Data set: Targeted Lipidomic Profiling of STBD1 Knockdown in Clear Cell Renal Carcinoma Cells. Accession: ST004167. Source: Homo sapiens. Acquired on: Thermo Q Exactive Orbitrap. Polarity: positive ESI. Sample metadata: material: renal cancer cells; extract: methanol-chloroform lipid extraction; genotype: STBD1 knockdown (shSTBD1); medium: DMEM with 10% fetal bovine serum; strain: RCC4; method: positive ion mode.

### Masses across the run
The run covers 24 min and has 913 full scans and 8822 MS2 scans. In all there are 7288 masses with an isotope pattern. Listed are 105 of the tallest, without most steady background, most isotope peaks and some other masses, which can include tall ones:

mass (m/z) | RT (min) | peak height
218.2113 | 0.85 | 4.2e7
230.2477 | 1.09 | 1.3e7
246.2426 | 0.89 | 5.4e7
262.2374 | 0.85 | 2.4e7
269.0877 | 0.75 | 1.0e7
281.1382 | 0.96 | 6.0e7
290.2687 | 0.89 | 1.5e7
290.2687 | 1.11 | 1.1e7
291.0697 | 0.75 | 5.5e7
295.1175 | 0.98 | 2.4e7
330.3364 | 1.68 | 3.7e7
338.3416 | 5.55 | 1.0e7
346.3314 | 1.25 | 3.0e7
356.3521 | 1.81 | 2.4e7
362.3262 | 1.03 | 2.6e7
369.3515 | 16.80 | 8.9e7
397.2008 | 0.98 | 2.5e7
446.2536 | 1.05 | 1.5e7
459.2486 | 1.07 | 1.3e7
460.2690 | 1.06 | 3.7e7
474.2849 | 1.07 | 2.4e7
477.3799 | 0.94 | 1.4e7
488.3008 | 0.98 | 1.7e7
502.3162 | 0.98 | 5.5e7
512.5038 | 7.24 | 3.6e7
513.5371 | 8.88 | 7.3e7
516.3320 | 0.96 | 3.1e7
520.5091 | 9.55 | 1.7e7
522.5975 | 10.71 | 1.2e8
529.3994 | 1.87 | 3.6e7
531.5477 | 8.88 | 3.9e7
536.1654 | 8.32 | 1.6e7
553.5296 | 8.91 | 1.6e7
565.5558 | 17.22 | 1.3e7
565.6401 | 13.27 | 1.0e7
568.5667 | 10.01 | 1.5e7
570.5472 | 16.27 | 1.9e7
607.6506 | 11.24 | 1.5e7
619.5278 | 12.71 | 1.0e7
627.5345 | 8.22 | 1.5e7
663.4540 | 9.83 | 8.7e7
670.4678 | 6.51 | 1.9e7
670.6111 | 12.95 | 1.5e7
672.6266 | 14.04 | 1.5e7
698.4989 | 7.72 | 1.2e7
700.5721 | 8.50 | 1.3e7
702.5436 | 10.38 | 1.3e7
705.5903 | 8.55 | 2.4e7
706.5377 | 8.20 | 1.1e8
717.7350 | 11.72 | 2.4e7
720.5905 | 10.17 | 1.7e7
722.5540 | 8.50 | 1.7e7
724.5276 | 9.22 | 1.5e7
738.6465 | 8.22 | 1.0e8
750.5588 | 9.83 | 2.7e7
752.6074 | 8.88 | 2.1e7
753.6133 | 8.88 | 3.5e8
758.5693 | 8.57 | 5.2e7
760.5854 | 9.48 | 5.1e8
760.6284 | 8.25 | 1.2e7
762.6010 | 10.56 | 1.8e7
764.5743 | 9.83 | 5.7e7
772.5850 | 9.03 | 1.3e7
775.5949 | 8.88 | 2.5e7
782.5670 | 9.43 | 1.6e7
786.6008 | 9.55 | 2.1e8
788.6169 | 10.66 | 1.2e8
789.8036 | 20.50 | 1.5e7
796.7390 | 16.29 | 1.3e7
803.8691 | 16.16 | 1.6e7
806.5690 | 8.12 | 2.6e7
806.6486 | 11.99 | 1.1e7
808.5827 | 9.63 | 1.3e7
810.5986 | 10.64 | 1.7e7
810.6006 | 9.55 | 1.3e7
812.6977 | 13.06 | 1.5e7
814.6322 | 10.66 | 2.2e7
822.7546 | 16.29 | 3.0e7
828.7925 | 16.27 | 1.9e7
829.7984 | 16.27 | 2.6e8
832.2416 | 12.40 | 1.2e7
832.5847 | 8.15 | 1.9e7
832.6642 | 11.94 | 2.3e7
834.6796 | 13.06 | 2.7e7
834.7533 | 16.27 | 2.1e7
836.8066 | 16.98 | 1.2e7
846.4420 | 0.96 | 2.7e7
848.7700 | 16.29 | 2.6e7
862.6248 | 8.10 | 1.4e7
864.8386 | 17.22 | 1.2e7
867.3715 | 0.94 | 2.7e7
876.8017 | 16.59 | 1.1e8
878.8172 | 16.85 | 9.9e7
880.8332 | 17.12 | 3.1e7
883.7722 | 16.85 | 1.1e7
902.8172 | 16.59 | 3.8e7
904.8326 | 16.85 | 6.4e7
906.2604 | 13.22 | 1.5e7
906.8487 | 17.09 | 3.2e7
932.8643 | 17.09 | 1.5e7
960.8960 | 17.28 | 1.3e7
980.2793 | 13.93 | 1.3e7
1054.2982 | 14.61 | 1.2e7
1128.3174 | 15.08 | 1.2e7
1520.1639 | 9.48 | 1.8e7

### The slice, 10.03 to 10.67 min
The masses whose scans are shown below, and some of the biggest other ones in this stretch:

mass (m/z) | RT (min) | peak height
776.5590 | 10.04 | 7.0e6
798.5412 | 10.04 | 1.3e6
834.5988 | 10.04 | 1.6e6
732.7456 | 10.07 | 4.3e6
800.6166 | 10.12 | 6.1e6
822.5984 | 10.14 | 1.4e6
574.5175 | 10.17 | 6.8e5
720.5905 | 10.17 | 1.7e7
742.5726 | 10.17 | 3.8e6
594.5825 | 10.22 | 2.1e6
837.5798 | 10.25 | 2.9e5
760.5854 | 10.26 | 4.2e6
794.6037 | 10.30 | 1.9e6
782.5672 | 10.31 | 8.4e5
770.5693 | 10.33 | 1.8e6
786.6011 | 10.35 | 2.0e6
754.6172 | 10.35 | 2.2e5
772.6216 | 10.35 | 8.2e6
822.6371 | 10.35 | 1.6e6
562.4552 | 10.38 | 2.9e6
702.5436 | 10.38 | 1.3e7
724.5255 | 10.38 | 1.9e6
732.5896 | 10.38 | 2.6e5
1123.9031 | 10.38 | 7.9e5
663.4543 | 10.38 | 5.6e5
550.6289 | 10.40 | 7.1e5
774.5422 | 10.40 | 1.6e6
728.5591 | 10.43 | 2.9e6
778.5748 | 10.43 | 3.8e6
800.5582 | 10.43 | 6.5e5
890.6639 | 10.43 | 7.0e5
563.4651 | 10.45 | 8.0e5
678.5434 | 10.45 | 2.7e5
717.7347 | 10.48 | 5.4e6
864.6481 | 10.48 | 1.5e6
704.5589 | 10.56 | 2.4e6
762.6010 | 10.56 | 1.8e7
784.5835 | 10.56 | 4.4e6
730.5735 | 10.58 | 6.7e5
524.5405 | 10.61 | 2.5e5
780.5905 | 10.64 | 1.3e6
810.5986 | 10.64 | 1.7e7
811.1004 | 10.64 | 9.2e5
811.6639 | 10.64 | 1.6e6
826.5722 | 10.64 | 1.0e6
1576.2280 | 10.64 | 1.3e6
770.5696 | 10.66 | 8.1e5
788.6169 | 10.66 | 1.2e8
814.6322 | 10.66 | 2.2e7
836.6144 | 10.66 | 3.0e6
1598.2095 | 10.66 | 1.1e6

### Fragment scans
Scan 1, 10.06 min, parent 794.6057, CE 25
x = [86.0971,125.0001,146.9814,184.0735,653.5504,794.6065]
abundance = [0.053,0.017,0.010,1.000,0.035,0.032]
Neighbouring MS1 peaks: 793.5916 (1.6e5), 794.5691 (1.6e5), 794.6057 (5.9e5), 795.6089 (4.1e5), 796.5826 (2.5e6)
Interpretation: Lipid: PC O-38:5 (C46H84NO7P, [M+H]+).
Assigned peaks:
- 86.0971 C5H12N+
- 184.0735 C5H15NO4P+
- 794.6065 C46H85NO7P+ precursor

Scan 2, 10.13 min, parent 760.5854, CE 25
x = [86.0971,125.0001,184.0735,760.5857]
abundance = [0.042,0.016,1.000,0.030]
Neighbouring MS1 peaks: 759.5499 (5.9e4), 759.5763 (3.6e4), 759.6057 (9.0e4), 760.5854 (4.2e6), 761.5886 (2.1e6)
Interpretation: C42H83NO8P+; most likely C42H82NO8P as [M+H]+. No structure assigned. Class: Glycerophospholipids.
Assigned peaks:
- 86.0971 C5H12N+
- 184.0735 C5H15NO4P+
- 760.5857 C42H83NO8P+ precursor

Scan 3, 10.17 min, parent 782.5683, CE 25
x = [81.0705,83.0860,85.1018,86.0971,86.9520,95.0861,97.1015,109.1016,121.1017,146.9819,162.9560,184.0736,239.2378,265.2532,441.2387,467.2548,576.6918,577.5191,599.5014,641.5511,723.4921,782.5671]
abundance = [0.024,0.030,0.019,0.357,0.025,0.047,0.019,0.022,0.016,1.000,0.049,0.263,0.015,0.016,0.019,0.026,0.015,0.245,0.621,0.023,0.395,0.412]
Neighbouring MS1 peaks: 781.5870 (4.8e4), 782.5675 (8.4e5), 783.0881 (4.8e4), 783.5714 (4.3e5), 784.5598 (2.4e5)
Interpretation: [M+Na]+ of PC 34:1, C42H82NO8P.
Assigned peaks:
- 86.0971 C5H12N+
- 95.0861 C7H11+
- 146.9819 C2H5NaO4P+
- 577.5191 C35H70NaO4+
- 782.5671 C42H82NNaO8P+ precursor

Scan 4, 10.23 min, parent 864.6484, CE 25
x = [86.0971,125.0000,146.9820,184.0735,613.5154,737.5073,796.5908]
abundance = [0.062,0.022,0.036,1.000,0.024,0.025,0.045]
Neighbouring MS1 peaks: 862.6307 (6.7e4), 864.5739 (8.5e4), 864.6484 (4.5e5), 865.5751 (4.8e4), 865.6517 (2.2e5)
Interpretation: C50H91NO8P+; most likely C50H90NO8P as [M+H]+. No structure assigned. Class: Glycerophospholipids.
Assigned peaks:
- 86.0971 C5H12N+
- 184.0735 C5H15NO4P+
- 796.5908 C45H83NO8P+

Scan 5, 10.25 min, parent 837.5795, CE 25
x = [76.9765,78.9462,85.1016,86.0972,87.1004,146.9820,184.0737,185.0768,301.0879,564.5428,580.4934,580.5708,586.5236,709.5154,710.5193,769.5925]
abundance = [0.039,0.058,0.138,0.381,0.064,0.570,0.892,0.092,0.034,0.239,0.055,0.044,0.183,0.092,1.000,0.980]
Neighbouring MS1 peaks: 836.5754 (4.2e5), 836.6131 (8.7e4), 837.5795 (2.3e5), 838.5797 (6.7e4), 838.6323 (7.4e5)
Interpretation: Low-mass fragments fit 86.0972 C5H12N+, 85.1016 C6H13+. Formula: undetermined. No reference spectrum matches.

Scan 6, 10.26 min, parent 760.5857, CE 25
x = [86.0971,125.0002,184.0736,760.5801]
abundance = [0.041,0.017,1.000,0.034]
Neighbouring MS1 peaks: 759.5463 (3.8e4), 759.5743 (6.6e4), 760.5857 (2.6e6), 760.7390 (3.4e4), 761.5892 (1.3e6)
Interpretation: C42H83NO8P+; most likely C42H82NO8P as [M+H]+. No structure assigned. Class: Glycerophospholipids.
Assigned peaks:
- 86.0971 C5H12N+
- 184.0736 C5H15NO4P+
- 760.5801 C42H83NO8P+ precursor

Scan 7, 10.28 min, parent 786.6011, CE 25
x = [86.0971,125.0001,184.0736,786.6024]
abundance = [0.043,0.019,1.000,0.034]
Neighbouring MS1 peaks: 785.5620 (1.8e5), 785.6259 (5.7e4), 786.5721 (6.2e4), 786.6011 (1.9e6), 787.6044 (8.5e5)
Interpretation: Ion formula C44H85NO8P+; adduct and structure open.
Assigned peaks:
- 86.0971 C5H12N+
- 184.0736 C5H15NO4P+
- 786.6024 C44H85NO8P+ precursor

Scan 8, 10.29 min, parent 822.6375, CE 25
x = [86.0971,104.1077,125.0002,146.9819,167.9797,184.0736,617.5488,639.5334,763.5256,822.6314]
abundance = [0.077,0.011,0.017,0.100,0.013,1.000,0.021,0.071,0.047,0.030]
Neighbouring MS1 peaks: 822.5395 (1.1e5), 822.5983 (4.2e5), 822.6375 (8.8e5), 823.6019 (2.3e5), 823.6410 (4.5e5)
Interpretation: C48H89NO7P+; most likely C48H88NO7P as [M+H]+. No structure assigned. Class: Glycerophospholipids.
Assigned peaks:
- 86.0971 C5H12N+
- 184.0736 C5H15NO4P+
- 639.5334 C35H76O7P+
- 822.6314 C48H89NO7P+ precursor

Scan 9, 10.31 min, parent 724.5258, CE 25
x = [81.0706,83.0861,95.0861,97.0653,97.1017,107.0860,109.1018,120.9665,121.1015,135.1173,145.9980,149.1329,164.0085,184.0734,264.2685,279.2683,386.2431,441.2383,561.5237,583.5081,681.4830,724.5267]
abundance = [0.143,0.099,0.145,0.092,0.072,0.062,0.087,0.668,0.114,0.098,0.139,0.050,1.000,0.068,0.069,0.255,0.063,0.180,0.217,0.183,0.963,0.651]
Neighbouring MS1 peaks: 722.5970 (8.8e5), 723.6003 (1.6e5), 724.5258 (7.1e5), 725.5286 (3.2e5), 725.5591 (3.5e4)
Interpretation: Ion formula C39H76NNaO7P+; adduct and structure open.
Assigned peaks:
- 81.0706 C6H9+
- 83.0861 C6H11+
- 95.0861 C7H11+
- 97.0653 C6H9O+
- 97.1017 C7H13+
- 107.0860 C8H11+
- 109.1018 C8H13+
- 121.1015 C9H13+
- 135.1173 C10H15+
- 145.9980 C2H6NNaO3P+
- 149.1329 C11H17+
- 164.0085 C2H8NNaO4P+
- 441.2383 C21H39NaO6P+
- 561.5237 C35H70NaO3+
- 583.5081 C37H68NaO3+
- 724.5267 C39H76NNaO7P+ precursor

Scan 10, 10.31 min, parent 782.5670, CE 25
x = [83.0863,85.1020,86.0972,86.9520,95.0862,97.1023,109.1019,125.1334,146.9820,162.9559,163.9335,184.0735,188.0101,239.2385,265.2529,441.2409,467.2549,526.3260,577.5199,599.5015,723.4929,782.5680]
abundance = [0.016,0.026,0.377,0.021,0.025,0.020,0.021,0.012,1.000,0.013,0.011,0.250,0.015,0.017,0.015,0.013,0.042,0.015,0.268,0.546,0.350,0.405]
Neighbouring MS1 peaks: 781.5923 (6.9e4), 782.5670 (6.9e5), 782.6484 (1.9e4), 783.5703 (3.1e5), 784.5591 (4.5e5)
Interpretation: [M+Na]+ of PC 34:1, C42H82NO8P.
Assigned peaks:
- 86.0972 C5H12N+
- 146.9820 C2H5NaO4P+
- 467.2549 C23H41NaO6P+
- 782.5680 C42H82NNaO8P+ precursor

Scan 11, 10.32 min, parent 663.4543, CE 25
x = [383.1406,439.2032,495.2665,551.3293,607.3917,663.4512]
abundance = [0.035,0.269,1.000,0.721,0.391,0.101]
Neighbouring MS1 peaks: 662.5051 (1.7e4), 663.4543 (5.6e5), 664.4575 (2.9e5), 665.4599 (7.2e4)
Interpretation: Neutral formula C42H63O4P ([M+H]+); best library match Tris(2,4-di-tert-butylphenyl)phosphate, SMILES CC(C)(C)c1ccc(OP(=O)(Oc2ccc(C(C)(C)C)cc2C(C)(C)C)Oc2ccc(C(C)(C)C)cc2C(C)(C)C)c(C(C)(C)C)c1.
Assigned peaks:
- 495.2665 C30H40O4P+
- 551.3293 C34H48O4P+
- 663.4512 C42H64O4P+ precursor

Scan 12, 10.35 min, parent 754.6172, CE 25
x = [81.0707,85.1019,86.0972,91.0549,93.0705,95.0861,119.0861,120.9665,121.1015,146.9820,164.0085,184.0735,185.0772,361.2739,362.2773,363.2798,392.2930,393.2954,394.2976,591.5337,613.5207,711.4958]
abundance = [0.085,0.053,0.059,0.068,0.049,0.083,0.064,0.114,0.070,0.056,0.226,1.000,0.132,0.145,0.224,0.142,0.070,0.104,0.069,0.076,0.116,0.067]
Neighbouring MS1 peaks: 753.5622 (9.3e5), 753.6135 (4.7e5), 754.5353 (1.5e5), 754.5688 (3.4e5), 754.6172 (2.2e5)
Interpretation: Low-mass fragments fit 121.1015 C9H13+, 119.0861 C9H11+, 95.0861 C7H11+, 91.0549 C7H7+, 86.0972 C5H12N+, 85.1019 C6H13+, 81.0707 C6H9+. Formula: undetermined. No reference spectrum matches. The spectrum may be mixed.

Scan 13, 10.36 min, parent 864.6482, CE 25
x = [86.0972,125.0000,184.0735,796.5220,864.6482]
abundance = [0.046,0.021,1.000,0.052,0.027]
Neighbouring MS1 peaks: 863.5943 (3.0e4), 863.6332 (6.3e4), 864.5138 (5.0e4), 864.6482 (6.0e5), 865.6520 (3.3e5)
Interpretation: C50H91NO8P+; most likely C50H90NO8P as [M+H]+. No structure assigned.
Assigned peaks:
- 86.0972 C5H12N+
- 184.0735 C5H15NO4P+
- 864.6482 C50H91NO8P+ precursor

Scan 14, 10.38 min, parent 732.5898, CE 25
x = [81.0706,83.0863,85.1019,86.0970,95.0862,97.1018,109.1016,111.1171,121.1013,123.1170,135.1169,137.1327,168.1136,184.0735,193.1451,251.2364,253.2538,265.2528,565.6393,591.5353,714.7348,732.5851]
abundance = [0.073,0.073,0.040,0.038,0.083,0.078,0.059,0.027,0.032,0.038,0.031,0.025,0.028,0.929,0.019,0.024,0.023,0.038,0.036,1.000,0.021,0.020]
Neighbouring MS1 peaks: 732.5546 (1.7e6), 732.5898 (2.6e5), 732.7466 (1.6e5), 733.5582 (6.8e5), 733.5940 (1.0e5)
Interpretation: Ion formula probably C41H83NO7P+. The spectrum may be mixed.

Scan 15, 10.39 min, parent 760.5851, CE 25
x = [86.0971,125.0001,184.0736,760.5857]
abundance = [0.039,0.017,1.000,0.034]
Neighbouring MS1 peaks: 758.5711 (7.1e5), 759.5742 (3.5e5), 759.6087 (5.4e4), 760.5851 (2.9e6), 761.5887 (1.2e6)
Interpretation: C42H83NO8P+; most likely C42H82NO8P as [M+H]+. No structure assigned. Class: Glycerophospholipids.
Assigned peaks:
- 184.0736 C5H15NO4P+
- 760.5857 C42H83NO8P+ precursor

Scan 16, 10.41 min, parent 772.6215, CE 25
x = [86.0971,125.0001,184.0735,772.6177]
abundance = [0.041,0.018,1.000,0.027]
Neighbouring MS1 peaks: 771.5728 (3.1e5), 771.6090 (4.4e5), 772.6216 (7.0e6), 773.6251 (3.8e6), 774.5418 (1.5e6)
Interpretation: [M+H]+ of PC O-36:2, C44H86NO7P.
Assigned peaks:
- 86.0971 C5H12N+
- 184.0735 C5H15NO4P+
- 772.6177 C44H87NO7P+ precursor

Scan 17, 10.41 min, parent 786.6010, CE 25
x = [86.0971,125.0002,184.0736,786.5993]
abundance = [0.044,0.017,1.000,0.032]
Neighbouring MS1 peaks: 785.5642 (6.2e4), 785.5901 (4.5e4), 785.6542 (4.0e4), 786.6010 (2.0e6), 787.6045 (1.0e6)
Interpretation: Ion formula C44H85NO8P+; adduct and structure open.
Assigned peaks:
- 86.0971 C5H12N+
- 184.0736 C5H15NO4P+
- 786.5993 C44H85NO8P+ precursor

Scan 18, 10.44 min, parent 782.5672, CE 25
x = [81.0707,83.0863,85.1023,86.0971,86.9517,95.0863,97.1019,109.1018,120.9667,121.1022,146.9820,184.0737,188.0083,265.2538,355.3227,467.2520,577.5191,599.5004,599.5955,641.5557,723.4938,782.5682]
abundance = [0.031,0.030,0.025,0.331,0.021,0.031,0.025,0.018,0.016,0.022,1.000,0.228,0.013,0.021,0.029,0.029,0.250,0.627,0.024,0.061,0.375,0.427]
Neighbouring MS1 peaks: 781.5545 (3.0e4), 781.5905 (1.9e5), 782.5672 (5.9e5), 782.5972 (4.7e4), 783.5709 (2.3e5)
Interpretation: Ion formula C42H82NNaO8P+; adduct and structure open.
Assigned peaks:
- 86.0971 C5H12N+
- 146.9820 C2H5NaO4P+
- 577.5191 C35H70NaO4+
- 782.5682 C42H82NNaO8P+ precursor

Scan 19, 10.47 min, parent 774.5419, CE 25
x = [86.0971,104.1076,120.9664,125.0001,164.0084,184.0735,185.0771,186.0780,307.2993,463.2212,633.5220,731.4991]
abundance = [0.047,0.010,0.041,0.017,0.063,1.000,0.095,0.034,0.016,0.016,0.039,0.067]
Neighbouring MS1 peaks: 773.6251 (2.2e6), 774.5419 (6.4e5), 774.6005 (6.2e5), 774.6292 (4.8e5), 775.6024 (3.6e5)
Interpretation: Ion formula C43H78NNaO7P+; adduct and structure open. Class: Glycerophospholipids. Another ion of the same compound would help confirm this.
Assigned peaks:
- 86.0971 C5H12N+
- 164.0084 C2H8NNaO4P+

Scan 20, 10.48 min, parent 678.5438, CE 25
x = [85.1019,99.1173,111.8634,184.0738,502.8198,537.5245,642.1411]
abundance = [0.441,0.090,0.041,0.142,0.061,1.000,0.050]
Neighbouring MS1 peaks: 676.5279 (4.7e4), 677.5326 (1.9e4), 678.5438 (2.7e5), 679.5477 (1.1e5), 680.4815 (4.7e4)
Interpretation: Ion formula C37H77NO7P+; adduct and structure open.

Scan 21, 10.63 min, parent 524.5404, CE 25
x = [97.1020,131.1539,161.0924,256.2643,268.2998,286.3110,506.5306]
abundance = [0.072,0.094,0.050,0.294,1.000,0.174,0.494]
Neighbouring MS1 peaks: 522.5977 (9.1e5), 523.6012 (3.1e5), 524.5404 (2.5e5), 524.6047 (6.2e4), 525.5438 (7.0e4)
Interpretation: C34H70NO2+; most likely C34H69NO2 as [M+H]+. No structure assigned.

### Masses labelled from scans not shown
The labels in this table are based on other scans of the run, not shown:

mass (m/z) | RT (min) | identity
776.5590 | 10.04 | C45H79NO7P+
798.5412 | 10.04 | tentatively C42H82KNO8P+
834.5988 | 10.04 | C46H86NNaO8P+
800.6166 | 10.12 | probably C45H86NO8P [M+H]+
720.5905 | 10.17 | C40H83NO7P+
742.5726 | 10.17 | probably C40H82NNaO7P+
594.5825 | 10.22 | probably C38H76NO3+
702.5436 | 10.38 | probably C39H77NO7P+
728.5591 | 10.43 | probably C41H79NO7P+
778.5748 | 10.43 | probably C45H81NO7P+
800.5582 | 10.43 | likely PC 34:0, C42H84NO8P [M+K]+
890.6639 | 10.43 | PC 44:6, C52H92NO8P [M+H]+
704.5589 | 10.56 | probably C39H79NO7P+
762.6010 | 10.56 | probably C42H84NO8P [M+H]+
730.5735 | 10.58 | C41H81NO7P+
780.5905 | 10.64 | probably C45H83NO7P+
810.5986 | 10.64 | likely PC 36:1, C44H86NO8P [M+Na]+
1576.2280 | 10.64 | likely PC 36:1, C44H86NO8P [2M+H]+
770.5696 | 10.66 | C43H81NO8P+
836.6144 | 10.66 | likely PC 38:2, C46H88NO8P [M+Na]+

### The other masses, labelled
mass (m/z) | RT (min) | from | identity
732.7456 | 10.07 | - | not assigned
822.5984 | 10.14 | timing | probably [M+Na]+ of the molecule that gives 800.6166 (C45H86NO8P)
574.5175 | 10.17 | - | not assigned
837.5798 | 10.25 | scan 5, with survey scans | probably an isotope peak of 836.5757
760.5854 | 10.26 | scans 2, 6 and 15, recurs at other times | probably C42H82NO8P [M+H]+ (perhaps background, or a peak's tail)
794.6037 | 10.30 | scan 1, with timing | PC O-38:5, C46H84NO7P [M+H]+, though it may just be [M+Na]+ of the molecule that gives 772.6216 (PC O-36:2)
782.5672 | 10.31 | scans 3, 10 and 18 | PC 34:1, C42H82NO8P [M+Na]+
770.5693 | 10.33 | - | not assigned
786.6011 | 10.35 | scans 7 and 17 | C44H85NO8P+
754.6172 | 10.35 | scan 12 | not assigned
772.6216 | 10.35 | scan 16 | PC O-36:2, C44H86NO7P [M+H]+
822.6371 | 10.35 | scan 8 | probably C48H88NO7P [M+H]+
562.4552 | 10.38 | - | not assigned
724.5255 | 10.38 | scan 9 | C39H76NNaO7P+
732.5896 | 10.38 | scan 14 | tentatively C41H83NO7P+ (the spectrum may be mixed)
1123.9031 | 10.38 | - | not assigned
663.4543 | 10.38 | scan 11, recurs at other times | putatively Tris(2,4-di-tert-butylphenyl)phosphate, C42H63O4P [M+H]+, usually a lab contaminant (perhaps background, or a peak's tail)
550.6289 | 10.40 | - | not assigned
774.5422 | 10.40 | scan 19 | probably C43H78NNaO7P+
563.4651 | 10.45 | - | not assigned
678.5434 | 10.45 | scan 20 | probably C37H77NO7P+
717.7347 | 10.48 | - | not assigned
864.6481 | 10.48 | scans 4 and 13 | probably C50H90NO8P [M+H]+
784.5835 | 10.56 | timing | probably [M+Na]+ of the molecule that gives 762.6010 (C42H84NO8P)
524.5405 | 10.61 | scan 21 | probably C34H69NO2 [M+H]+
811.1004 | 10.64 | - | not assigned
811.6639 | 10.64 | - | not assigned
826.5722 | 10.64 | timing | probably [M+K]+ of the molecule that gives 810.5986 (likely PC 36:1)
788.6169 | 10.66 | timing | probably [M+H]+ of the molecule that gives 810.5986 (likely PC 36:1)
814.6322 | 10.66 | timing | probably [M+H]+ of the molecule that gives 836.6144 (likely PC 38:2)
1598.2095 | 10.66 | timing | probably [2M+Na]+ of the molecule that gives 810.5986 (likely PC 36:1)

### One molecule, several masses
- At 10.12 min, 2 masses probably come from one molecule, C45H86NO8P: 800.6166 [M+H]+ and 822.5984 [M+Na]+.
- At 10.56 min, 2 masses probably come from one molecule, C42H84NO8P: 762.6010 [M+H]+ and 784.5835 [M+Na]+.
- At 10.64 min, 4 masses probably come from one molecule, likely PC 36:1 (C44H86NO8P): 810.5986 [M+Na]+, 788.6169 [M+H]+, 826.5722 [M+K]+ and 1598.2095 [2M+Na]+.
- At 10.66 min, 2 masses probably come from one molecule, likely PC 38:2 (C46H88NO8P): 836.6144 [M+Na]+ and 814.6322 [M+H]+.